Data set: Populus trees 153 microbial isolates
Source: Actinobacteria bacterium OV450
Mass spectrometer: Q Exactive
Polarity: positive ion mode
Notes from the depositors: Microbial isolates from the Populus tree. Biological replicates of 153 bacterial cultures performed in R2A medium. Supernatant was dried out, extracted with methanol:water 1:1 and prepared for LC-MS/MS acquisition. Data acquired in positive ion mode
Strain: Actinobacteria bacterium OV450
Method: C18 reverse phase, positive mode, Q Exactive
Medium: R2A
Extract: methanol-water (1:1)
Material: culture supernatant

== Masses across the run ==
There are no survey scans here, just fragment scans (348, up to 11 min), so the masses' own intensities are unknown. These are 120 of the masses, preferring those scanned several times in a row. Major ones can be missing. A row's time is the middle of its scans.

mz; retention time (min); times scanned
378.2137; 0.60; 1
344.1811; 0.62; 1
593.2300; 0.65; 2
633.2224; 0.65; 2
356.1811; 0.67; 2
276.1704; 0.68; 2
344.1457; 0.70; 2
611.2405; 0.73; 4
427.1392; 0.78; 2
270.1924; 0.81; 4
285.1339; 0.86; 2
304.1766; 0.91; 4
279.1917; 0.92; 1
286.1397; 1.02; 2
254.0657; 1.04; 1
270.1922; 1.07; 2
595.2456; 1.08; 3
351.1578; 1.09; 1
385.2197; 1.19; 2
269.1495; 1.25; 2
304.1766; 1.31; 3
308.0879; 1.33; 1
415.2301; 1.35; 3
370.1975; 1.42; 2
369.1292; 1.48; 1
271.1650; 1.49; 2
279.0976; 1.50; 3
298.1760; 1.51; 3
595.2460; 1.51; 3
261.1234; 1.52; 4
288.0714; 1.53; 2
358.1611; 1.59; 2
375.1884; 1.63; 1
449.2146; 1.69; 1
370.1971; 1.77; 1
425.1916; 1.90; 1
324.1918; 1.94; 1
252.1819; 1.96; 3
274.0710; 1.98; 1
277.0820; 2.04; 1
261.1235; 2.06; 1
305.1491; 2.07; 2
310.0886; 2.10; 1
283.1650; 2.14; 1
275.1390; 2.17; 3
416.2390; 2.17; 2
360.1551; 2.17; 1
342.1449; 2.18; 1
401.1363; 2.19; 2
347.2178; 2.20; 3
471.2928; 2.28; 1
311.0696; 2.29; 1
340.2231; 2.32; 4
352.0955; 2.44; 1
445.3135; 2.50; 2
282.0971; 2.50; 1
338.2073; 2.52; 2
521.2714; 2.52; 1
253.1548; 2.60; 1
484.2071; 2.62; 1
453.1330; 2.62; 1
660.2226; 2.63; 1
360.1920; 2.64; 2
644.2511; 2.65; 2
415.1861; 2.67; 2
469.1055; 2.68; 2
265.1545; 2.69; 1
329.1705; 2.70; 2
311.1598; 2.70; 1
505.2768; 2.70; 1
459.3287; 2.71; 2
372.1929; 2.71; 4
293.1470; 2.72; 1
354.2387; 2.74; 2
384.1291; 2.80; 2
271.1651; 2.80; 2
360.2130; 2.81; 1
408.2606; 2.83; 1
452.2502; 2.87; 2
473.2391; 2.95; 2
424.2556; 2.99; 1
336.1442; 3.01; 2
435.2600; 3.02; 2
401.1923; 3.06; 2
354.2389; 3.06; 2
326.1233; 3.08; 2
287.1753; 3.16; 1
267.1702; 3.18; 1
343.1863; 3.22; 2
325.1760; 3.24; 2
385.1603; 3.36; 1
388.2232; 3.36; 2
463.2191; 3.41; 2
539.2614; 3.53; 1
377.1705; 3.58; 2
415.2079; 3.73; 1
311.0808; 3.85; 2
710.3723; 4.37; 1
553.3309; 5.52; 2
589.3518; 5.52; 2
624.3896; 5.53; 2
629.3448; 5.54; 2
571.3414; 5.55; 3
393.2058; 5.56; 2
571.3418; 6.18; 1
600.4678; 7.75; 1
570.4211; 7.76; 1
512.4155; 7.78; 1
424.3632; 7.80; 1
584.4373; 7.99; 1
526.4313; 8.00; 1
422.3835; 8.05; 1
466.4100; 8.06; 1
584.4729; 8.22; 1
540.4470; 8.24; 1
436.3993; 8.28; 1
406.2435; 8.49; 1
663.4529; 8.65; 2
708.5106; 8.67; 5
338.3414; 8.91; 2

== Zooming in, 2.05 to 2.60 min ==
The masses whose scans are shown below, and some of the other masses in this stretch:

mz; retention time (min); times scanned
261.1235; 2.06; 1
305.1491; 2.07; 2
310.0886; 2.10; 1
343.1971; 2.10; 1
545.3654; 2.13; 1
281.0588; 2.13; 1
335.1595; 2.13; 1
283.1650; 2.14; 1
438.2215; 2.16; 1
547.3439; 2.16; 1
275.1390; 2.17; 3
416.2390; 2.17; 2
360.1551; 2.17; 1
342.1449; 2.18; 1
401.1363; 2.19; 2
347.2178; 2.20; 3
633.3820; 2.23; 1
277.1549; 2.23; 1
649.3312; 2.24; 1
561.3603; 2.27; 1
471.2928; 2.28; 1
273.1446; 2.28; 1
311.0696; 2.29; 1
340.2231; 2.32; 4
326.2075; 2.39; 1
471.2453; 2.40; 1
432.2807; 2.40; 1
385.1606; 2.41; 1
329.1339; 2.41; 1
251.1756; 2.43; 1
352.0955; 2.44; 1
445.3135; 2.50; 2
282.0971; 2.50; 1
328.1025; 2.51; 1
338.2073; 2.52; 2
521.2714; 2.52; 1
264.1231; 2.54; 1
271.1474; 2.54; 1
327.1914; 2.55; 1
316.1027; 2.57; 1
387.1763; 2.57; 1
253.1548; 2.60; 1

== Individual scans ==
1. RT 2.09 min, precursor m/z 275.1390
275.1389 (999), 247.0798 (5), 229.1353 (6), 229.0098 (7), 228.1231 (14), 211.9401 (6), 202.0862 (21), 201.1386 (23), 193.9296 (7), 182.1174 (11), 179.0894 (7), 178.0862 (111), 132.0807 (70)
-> C15H19N2O3+; most likely C15H18N2O3 as [M+H]+. No structure assigned. (p = 0.87).
Peak assignments: 275.1389 C15H19N2O3+ (precursor) | 202.0862 C12H12NO2+ (loss of C3H7NO) | 201.1386 C13H17N2+ (loss of C2H2O3) | 182.1174 C10H16NO2+ (loss of C5H3NO) | 178.0862 C10H12NO2+ (loss of C5H7NO) | 132.0807 C9H10N+
Structure candidates for C15H18N2O3 [M+H]+, most likely first: O=C(O)C1Cc2ccccc2CN1C(=O)C1CCCN1 (0.16) | O=C(O)C1c2ccccc2CCN1C(=O)C1CCCN1 (0.05) | O=C(O)C1CCCN1C(=O)C1Cc2ccccc2CN1 (0.03) | other (0.76)

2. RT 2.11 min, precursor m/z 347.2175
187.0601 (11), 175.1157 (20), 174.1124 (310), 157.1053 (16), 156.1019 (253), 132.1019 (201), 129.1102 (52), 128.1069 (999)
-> The ion is C16H31N2O6+. (p = 1.00).
Peak assignments: 174.1124 C8H16NO3+ | 156.1019 C8H14NO2+ | 132.1019 C6H14NO2+ | 128.1069 C7H14NO+

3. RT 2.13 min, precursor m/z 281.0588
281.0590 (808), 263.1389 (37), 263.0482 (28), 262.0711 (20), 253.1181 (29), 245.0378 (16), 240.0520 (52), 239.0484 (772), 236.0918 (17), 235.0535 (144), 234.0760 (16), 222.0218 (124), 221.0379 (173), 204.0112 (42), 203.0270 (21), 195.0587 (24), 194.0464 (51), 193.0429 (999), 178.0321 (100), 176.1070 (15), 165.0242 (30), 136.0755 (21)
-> C12H13N2O4S+; most likely C12H12N2O4S as [M+H]+. No structure assigned. (p = 1.00). Class: Carboxylic acids and derivatives.
Peak assignments: 281.0590 C12H13N2O4S+ (precursor) | 239.0484 C10H11N2O3S+ (loss of C2H2O) | 235.0535 C11H11N2O2S+ (loss of CH2O2) | 222.0218 C10H8NO3S+ (loss of C2H5NO) | 221.0379 C10H9N2O2S+ (loss of C2H4O2) | 204.0112 C10H6NO2S+ (loss of C2H7NO2) | 193.0429 C9H9N2OS+ (loss of C3H4O3) | 178.0321 C9H8NOS+
Structure candidates for C12H12N2O4S [M+H]+, most likely first: CC(=O)NC(Cc1cc(O)c2ncsc2c1)C(=O)O (in silico) (0.16) | CC(=O)NC(Cc1ccc(O)c2ncsc12)C(=O)O (in silico) (0.03) | other (0.81)

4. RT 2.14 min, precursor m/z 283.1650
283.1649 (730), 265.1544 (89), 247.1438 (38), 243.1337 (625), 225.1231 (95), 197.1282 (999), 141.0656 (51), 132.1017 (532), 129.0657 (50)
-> Best ion formula, uncertain: C14H23N2O4+. (p = 0.80).
Peak assignments: 283.1649 C14H23N2O4+ (precursor) | 265.1544 C14H21N2O3+ (loss of H2O) | 243.1337 C11H19N2O4+ (loss of C3H4) | 225.1231 C11H17N2O3+ (loss of C3H6O) | 197.1282 C10H17N2O2+ (loss of C4H6O2) | 141.0656 C6H9N2O2+ | 132.1017 C6H14NO2+ | 129.0657 C5H9N2O2+

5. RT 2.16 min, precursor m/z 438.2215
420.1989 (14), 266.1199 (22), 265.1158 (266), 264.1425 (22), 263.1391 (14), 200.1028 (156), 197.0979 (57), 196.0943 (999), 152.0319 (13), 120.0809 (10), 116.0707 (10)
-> C19H33N3NaO7+; most likely C19H33N3O7 as [M+Na]+. No structure assigned. This ion alone may not settle the call. (p = 0.75).
Peak assignments: 265.1158 C11H18N2NaO4+ | 200.1028 C8H14N3O3+ | 196.0943 C8H15NNaO3+

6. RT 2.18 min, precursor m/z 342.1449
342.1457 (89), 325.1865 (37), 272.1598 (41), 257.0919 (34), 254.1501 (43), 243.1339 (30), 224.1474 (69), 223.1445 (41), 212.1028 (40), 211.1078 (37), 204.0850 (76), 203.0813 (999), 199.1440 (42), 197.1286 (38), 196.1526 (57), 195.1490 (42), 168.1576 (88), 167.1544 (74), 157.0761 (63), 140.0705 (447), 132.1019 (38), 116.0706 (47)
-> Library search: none. Candidate ion formulas, none certain: C18H20N3O4+, score 0.53. Top candidate: [M+H]+ of C18H19N3O4. Assuming C18H20N3O4+: fragments: 212.1028 C9H14N3O3+, 203.0813 C11H11N2O2+, 157.0761 C10H9N2+, 140.0705 C7H10NO2+, 116.0706 C5H10NO2+.

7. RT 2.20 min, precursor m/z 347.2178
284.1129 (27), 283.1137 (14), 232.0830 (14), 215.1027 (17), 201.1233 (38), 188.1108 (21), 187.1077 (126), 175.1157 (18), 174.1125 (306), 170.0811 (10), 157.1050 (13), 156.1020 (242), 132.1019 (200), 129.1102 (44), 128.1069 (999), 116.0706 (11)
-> The ion is C16H31N2O6+. (p = 1.00).
Peak assignments: 187.1077 C8H15N2O3+ | 174.1125 C8H16NO3+ | 156.1020 C8H14NO2+ | 132.1019 C6H14NO2+ | 128.1069 C7H14NO+

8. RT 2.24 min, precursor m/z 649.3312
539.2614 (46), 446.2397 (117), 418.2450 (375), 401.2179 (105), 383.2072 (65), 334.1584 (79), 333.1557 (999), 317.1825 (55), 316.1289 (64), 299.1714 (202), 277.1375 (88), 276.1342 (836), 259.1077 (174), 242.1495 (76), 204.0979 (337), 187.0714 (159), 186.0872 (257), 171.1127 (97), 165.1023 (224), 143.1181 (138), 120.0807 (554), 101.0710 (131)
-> C29H45N8O9+; most likely C29H44N8O9 as [M+H]+. No structure assigned. (p = 0.99). Class: Polypeptides.
Peak assignments: 539.2614 C27H35N6O6+ | 316.1289 C16H18N3O4+ | 276.1342 C14H18N3O3+ | 259.1077 C14H15N2O3+ | 242.1495 C11H20N3O3+ | 204.0979 C7H14N3O4+ | 187.0714 C7H11N2O4+ | 186.0872 C7H12N3O3+ | 171.1127 C8H15N2O2+ | 165.1023 C9H13N2O+ | 143.1181 C7H15N2O+ | 120.0807 C8H10N+ | 101.0710 C4H9N2O+
Structure candidates for C29H44N8O9 [M+H]+, most likely first: CCC(C)C(NC(=O)CNC(=O)C(CCC(N)=O)NC(=O)C(N)Cc1ccccc1)C(=O)NC(CCC(N)=O)C(=O)NCC(=O)O (in silico) (0.15) | other (0.85)

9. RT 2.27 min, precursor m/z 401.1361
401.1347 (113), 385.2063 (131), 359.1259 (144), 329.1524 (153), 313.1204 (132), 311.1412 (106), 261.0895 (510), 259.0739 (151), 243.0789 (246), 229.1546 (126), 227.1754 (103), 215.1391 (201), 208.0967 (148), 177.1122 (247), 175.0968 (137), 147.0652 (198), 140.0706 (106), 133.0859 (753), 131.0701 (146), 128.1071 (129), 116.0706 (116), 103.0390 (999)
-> Likely iron adduct ion: FeC16H29N2O6+. This scan alone may not settle the call. (p = 0.71)

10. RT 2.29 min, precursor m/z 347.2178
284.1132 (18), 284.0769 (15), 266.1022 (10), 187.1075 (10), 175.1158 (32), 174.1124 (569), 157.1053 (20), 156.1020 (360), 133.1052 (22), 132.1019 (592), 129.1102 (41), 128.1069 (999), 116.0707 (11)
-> The ion is C16H31N2O6+. (p = 1.00).
Peak assignments: 174.1124 C8H16NO3+ | 156.1020 C8H14NO2+ | 132.1019 C6H14NO2+ | 128.1069 C7H14NO+

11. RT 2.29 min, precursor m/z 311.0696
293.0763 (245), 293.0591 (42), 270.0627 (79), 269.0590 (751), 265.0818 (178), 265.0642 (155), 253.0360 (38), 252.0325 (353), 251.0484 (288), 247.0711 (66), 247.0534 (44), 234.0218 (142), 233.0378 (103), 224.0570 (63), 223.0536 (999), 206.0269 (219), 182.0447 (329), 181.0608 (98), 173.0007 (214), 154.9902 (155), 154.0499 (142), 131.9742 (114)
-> C13H15N2O5S+; most likely C13H14N2O5S as [M+H]+. No structure assigned. (p = 0.88).
Peak assignments: 293.0591 C13H13N2O4S+ (loss of H2O) | 269.0590 C11H13N2O4S+ (loss of C2H2O) | 265.0818 C12H13N2O5+ (loss of CH2S) | 265.0642 C12H13N2O3S+ (loss of CH2O2) | 252.0325 C11H10NO4S+ (loss of C2H5NO) | 251.0484 C11H11N2O3S+ (loss of C2H4O2) | 247.0711 C12H11N2O4+ (loss of CH4OS) | 247.0534 C12H11N2O2S+ (loss of CH2O2 + H2O) | 234.0218 C11H8NO3S+ (loss of C2H7NO2) | 233.0378 C11H9N2O2S+ (loss of C2H6O3) | 223.0536 C10H11N2O2S+ (loss of C3H4O3) | 206.0269 C10H8NO2S+ | 182.0447 C8H8NO4+ | 181.0608 C8H9N2O3+ | 173.0007 C5H5N2O3S+ | 154.9902 C5H3N2O2S+ | 154.0499 C7H8NO3+ | 131.9742 C3H2NO3S+

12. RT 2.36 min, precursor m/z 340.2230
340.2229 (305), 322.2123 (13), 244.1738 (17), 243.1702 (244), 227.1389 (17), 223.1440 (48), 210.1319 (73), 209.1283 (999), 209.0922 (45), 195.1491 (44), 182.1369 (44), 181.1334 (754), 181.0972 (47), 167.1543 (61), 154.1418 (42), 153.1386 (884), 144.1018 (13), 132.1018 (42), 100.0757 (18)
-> C17H30N3O4+; most likely C17H29N3O4 as [M+H]+. No structure assigned. (p = 0.98).
Peak assignments: 340.2229 C17H30N3O4+ (precursor) | 243.1702 C12H23N2O3+ (loss of C5H7NO) | 223.1440 C12H19N2O2+ | 209.1283 C11H17N2O2+ | 209.0922 C10H13N2O3+ | 195.1491 C11H19N2O+ | 181.1334 C10H17N2O+ | 181.0972 C9H13N2O2+ | 167.1543 C10H19N2+ | 153.1386 C9H17N2+ | 132.1018 C6H14NO2+

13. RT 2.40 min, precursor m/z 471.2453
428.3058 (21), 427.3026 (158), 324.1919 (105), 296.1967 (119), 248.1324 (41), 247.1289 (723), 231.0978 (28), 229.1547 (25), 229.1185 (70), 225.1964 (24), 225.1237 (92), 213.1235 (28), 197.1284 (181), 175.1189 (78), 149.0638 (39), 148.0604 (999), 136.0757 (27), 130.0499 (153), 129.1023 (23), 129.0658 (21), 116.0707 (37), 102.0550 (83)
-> C21H35N4O8+; most likely C21H34N4O8 as [M+H]+. No structure assigned. (p = 0.96).
Peak assignments: 324.1919 C16H26N3O4+ | 296.1967 C15H26N3O3+ | 247.1289 C10H19N2O5+ | 229.1185 C10H17N2O4+ | 225.1237 C11H17N2O3+ | 197.1284 C10H17N2O2+ | 175.1189 C6H15N4O2+ | 148.0604 C5H10NO4+ | 130.0499 C5H8NO3+ | 102.0550 C4H8NO2+

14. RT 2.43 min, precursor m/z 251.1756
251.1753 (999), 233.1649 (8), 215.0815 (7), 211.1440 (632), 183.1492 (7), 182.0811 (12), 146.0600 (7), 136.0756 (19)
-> The ion is C14H23N2O2+. (p = 0.91).
Peak assignments: 251.1753 C14H23N2O2+ (precursor) | 211.1440 C11H19N2O2+ (loss of C3H4)
Structure candidates for C14H22N2O2 [M+H]+, most likely first: 1-pentan-3-yl-3-(pent-4-yn-2-ylamino)pyrrolidine-2,5-dione, C#CCC(C)NC1CC(=O)N(C(CC)CC)C1=O (0.14) | 3-butan-2-yl-1-hex-5-yn-3-ylpiperazine-2,5-dione, C#CCC(CC)N1CC(=O)NC(C(C)CC)C1=O (0.04) | 1-hex-5-yn-3-yl-3-(2-methylpropyl)piperazine-2,5-dione, C#CCC(CC)N1CC(=O)NC(CC(C)C)C1=O (0.03) | other (0.79)

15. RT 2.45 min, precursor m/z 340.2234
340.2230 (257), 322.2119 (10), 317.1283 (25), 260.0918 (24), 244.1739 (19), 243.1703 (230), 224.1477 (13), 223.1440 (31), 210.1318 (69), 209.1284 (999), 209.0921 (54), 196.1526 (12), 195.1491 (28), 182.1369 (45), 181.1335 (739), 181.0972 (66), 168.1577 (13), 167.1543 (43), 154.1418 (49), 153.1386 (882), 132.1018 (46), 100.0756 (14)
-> C17H30N3O4+; most likely C17H29N3O4 as [M+H]+. No structure assigned. (p = 0.98).
Peak assignments: 340.2230 C17H30N3O4+ (precursor) | 243.1703 C12H23N2O3+ (loss of C5H7NO) | 209.1284 C11H17N2O2+ | 209.0921 C10H13N2O3+ | 181.1335 C10H17N2O+ | 181.0972 C9H13N2O2+ | 167.1543 C10H19N2+ | 153.1386 C9H17N2+ | 132.1018 C6H14NO2+

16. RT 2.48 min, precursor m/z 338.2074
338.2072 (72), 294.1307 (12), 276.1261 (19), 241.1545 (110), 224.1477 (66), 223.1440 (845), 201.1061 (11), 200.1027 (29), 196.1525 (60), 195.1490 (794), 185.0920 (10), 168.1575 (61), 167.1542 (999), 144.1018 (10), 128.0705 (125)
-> C17H28N3O4+; most likely C17H27N3O4 as [M+H]+. No structure assigned. (p = 0.89).
Peak assignments: 338.2072 C17H28N3O4+ (precursor) | 241.1545 C12H21N2O3+ (loss of C5H7NO) | 223.1440 C12H19N2O2+ | 195.1490 C11H19N2O+ | 167.1542 C10H19N2+ | 128.0705 C6H10NO2+

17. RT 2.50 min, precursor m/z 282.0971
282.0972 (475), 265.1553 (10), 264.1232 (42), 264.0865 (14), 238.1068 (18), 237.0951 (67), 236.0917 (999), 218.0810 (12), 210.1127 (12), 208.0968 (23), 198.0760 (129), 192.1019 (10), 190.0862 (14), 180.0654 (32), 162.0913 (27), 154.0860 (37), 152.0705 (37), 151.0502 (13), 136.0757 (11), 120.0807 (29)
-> The ion is C13H16NO6+. (p = 1.00).
Peak assignments: 282.0972 C13H16NO6+ (precursor) | 236.0917 C12H14NO4+ (loss of CH2O2) | 198.0760 C9H12NO4+ (loss of C4H4O2)

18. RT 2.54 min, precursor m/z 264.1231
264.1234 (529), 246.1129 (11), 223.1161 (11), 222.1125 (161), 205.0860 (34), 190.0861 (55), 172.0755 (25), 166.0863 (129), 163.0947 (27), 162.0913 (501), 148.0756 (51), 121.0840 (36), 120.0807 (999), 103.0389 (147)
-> The ion is C14H18NO4+. May be an in-source fragment. (p = 0.99).
Peak assignments: 264.1234 C14H18NO4+ (precursor) | 222.1125 C12H16NO3+ (loss of C2H2O) | 190.0861 C11H12NO2+ (loss of C3H6O2) | 166.0863 C9H12NO2+ (loss of C5H6O2) | 162.0913 C10H12NO+ | 148.0756 C9H10NO+ | 120.0807 C8H10N+ | 103.0389 C4H7O3+

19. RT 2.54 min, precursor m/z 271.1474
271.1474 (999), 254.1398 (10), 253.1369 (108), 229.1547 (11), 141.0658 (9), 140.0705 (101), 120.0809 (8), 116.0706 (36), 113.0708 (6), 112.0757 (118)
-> Formula only (level 4): C13H22N2O2S, [M+H]+.
Peak assignments: 271.1474 C13H23N2O2S+ (precursor) | 253.1369 C13H21N2OS+ (loss of H2O) | 141.0658 C6H9N2O2+ | 140.0705 C7H10NO2+ | 120.0809 C8H10N+ | 116.0706 C5H10NO2+ | 113.0708 C5H9N2O+ | 112.0757 C6H10NO+

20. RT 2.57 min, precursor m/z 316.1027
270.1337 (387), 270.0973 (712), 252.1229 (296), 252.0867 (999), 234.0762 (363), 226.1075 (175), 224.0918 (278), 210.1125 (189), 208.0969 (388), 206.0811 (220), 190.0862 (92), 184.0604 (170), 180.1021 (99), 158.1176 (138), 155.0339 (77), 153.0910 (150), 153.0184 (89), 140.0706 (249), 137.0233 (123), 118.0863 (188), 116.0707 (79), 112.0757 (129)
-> C13H18NO8+; most likely C13H17NO8 as [M+H]+. No structure assigned. (p = 0.96).
Peak assignments: 270.0973 C12H16NO6+ (loss of CH2O2) | 252.0867 C12H14NO5+ (loss of CH2O2 + H2O) | 234.0762 C12H12NO4+ | 226.1075 C11H16NO4+ (loss of C2H2O4) | 224.0918 C11H14NO4+ (loss of C2H4O4) | 210.1125 C11H16NO3+ | 208.0969 C11H14NO3+ | 206.0811 C11H12NO3+ | 190.0862 C11H12NO2+ | 184.0604 C8H10NO4+ | 180.1021 C10H14NO2+ | 155.0339 C7H7O4+ | 153.0910 C9H13O2+ | 153.0184 C7H5O4+ | 140.0706 C7H10NO2+ | 137.0233 C7H5O3+ | 118.0863 C5H12NO2+ | 116.0707 C5H10NO2+ | 112.0757 C6H10NO+

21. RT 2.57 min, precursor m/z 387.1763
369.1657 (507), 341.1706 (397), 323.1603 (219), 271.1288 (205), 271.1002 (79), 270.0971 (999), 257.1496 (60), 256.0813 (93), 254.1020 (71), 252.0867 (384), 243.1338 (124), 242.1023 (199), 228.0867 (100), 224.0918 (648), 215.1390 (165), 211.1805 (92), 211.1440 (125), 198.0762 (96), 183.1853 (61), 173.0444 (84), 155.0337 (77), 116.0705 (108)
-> C17H27N2O8+; most likely C17H26N2O8 as [M+H]+. No structure assigned. (p = 0.94).
Peak assignments: 369.1657 C17H25N2O7+ (loss of H2O) | 341.1706 C16H25N2O6+ (loss of CH2O2) | 323.1603 C16H23N2O5+ (loss of CH2O2 + H2O) | 271.1288 C12H19N2O5+ | 270.0971 C12H16NO6+ | 257.1496 C12H21N2O4+ | 256.0813 C11H14NO6+ | 254.1020 C12H16NO5+ | 252.0867 C12H14NO5+ | 243.1338 C11H19N2O4+ | 242.1023 C11H16NO5+ | 228.0867 C10H14NO5+ | 224.0918 C11H14NO4+ | 215.1390 C10H19N2O3+ | 211.1805 C12H23N2O+ | 211.1440 C11H19N2O2+ | 198.0762 C9H12NO4+ | 183.1853 C11H23N2+ | 173.0444 C7H9O5+ | 155.0337 C7H7O4+ | 116.0705 C5H10NO2+

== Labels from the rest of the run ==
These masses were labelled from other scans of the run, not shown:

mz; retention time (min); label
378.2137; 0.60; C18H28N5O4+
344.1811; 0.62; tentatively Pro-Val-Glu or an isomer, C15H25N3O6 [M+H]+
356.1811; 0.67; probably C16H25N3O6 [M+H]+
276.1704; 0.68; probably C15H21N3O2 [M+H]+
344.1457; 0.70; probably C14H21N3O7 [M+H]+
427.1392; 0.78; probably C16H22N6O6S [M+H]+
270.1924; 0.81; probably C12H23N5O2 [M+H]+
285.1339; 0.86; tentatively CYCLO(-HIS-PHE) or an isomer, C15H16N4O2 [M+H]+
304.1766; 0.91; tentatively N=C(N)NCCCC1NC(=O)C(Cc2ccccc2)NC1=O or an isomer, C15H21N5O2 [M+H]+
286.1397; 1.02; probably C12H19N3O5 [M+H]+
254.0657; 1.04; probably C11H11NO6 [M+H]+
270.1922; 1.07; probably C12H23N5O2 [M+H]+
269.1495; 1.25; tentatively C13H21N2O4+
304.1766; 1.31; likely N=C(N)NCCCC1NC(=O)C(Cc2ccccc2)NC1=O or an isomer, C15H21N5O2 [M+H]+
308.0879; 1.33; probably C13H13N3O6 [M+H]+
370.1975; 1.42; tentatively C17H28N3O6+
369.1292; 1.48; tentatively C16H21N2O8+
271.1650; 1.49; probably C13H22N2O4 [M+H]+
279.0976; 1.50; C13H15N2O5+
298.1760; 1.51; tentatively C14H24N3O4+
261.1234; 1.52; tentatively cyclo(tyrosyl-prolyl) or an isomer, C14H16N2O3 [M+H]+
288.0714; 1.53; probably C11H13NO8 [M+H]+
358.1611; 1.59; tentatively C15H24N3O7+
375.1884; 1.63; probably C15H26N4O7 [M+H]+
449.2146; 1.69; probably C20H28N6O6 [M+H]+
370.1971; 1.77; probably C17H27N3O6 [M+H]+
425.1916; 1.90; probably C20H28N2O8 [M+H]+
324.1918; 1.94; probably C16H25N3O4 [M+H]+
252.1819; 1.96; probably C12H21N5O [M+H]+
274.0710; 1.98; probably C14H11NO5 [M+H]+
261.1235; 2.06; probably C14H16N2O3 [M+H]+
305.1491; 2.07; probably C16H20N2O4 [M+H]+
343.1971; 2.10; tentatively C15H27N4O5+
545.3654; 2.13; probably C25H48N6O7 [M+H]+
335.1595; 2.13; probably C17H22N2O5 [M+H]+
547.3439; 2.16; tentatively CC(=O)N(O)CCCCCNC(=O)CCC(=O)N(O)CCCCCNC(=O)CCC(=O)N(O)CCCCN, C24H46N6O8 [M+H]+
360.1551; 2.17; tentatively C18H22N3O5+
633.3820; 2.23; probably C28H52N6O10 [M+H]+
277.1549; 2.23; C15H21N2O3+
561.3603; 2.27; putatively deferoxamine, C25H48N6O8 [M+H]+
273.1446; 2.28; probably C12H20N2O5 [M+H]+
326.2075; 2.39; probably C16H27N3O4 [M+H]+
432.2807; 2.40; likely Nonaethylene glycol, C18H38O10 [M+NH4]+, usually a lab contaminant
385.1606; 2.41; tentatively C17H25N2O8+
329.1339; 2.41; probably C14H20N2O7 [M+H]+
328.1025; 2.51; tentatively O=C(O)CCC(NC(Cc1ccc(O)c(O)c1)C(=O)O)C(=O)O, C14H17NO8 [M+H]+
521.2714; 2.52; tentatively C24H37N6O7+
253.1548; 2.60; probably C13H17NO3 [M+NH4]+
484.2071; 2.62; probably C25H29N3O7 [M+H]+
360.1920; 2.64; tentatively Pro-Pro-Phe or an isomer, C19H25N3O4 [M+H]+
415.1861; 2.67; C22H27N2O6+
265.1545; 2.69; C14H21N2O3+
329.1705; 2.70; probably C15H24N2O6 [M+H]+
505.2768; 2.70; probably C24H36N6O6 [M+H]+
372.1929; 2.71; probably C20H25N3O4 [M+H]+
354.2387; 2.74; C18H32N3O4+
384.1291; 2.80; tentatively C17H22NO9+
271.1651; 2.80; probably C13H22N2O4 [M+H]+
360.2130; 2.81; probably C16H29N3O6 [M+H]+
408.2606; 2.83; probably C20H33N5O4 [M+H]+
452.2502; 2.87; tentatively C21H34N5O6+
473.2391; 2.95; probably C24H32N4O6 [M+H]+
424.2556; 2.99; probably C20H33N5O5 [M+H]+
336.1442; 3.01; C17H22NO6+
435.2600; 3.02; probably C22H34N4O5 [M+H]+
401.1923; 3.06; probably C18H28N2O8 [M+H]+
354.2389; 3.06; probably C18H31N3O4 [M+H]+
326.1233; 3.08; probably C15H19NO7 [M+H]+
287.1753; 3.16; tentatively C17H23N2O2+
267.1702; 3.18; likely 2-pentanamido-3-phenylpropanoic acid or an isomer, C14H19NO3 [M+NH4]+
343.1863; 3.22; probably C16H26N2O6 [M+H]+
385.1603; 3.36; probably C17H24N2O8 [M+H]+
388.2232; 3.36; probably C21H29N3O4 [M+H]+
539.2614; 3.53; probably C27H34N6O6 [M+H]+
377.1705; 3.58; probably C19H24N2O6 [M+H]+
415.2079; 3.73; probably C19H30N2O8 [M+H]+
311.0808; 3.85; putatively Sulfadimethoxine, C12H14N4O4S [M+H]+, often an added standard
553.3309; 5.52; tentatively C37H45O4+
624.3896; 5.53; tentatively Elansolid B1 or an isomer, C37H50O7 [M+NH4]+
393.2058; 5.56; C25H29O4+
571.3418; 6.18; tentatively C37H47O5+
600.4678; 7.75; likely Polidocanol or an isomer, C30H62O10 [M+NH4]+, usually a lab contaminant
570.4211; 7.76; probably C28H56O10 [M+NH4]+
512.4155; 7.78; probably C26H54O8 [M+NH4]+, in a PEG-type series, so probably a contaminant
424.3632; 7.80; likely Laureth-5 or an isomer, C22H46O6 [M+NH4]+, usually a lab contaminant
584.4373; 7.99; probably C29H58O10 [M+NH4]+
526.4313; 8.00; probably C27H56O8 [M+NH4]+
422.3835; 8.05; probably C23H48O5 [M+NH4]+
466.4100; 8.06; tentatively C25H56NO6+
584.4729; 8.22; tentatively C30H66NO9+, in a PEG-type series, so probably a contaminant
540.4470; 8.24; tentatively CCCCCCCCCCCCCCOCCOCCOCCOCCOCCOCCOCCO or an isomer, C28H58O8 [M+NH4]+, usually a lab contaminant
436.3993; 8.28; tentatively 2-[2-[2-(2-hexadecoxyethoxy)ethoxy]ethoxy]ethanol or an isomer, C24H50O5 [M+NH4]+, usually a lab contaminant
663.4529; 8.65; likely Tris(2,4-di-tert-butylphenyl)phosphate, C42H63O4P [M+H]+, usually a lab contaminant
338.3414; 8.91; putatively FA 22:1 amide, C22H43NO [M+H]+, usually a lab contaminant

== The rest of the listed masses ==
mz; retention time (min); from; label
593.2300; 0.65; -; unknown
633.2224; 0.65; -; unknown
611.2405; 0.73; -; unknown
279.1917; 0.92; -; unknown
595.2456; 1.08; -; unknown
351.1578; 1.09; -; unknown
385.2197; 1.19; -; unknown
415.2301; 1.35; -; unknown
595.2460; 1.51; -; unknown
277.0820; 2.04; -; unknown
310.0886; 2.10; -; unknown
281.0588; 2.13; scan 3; probably C12H12N2O4S [M+H]+
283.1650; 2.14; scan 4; tentatively C14H23N2O4+
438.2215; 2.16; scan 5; probably C19H33N3O7 [M+Na]+
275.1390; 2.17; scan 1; probably C15H18N2O3 [M+H]+
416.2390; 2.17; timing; probably [M+H]+ of the molecule that gives 438.2215 (C19H33N3O7)
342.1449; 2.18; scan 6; unknown
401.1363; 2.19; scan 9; probably an iron adduct ion
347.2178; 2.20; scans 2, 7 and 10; C16H31N2O6+
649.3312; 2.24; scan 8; probably C29H44N8O9 [M+H]+
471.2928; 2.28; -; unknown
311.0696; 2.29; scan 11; probably C13H14N2O5S [M+H]+
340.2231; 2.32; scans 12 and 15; probably C17H29N3O4 [M+H]+
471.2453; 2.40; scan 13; probably C21H34N4O8 [M+H]+
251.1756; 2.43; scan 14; C14H23N2O2+
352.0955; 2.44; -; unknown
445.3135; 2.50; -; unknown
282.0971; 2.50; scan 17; C13H16NO6+
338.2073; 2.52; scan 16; probably C17H27N3O4 [M+H]+
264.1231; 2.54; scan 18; C14H18NO4+
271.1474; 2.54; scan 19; probably C13H22N2O2S [M+H]+
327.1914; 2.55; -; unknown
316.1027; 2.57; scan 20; probably C13H17NO8 [M+H]+
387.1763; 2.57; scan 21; probably C17H26N2O8 [M+H]+
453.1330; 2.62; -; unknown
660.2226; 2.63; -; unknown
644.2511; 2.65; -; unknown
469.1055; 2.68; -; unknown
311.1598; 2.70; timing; probably [M+H-H2O]+ of the molecule that gives 329.1705 (C15H24N2O6)
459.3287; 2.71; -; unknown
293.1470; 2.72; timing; probably [M+Na]+ of the molecule that gives 271.1651 (C13H22N2O4)
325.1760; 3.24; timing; probably [M+H-H2O]+ of the molecule that gives 343.1863 (C16H26N2O6)
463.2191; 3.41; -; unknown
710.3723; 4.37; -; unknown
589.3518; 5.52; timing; probably [M+H-H2O]+ of the molecule that gives 624.3896 (tentatively Elansolid B1 or an isomer)
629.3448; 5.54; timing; probably [M+Na]+ of the molecule that gives 624.3896 (tentatively Elansolid B1 or an isomer)
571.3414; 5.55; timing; probably [M+H-2H2O]+ of the molecule that gives 624.3896 (tentatively Elansolid B1 or an isomer)
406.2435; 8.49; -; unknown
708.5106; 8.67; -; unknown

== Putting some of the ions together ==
- At 2.16 min, 2 masses probably come from one molecule, C19H33N3O7: 438.2215 [M+Na]+ and 416.2390 [M+H]+.
- At 2.70 min, 2 masses probably come from one molecule, C15H24N2O6: 329.1705 [M+H]+ and 311.1598 [M+H-H2O]+.
- At 2.80 min, 2 masses probably come from one molecule, C13H22N2O4: 271.1651 [M+H]+ and 293.1470 [M+Na]+.
- At 3.22 min, 2 masses probably come from one molecule, C16H26N2O6: 343.1863 [M+H]+ and 325.1760 [M+H-H2O]+.
- At 5.53 min, 4 masses probably come from one molecule, tentatively Elansolid B1 or an isomer (C37H50O7): 624.3896 [M+NH4]+, 629.3448 [M+Na]+, 589.3518 [M+H-H2O]+ and 571.3414 [M+H-2H2O]+.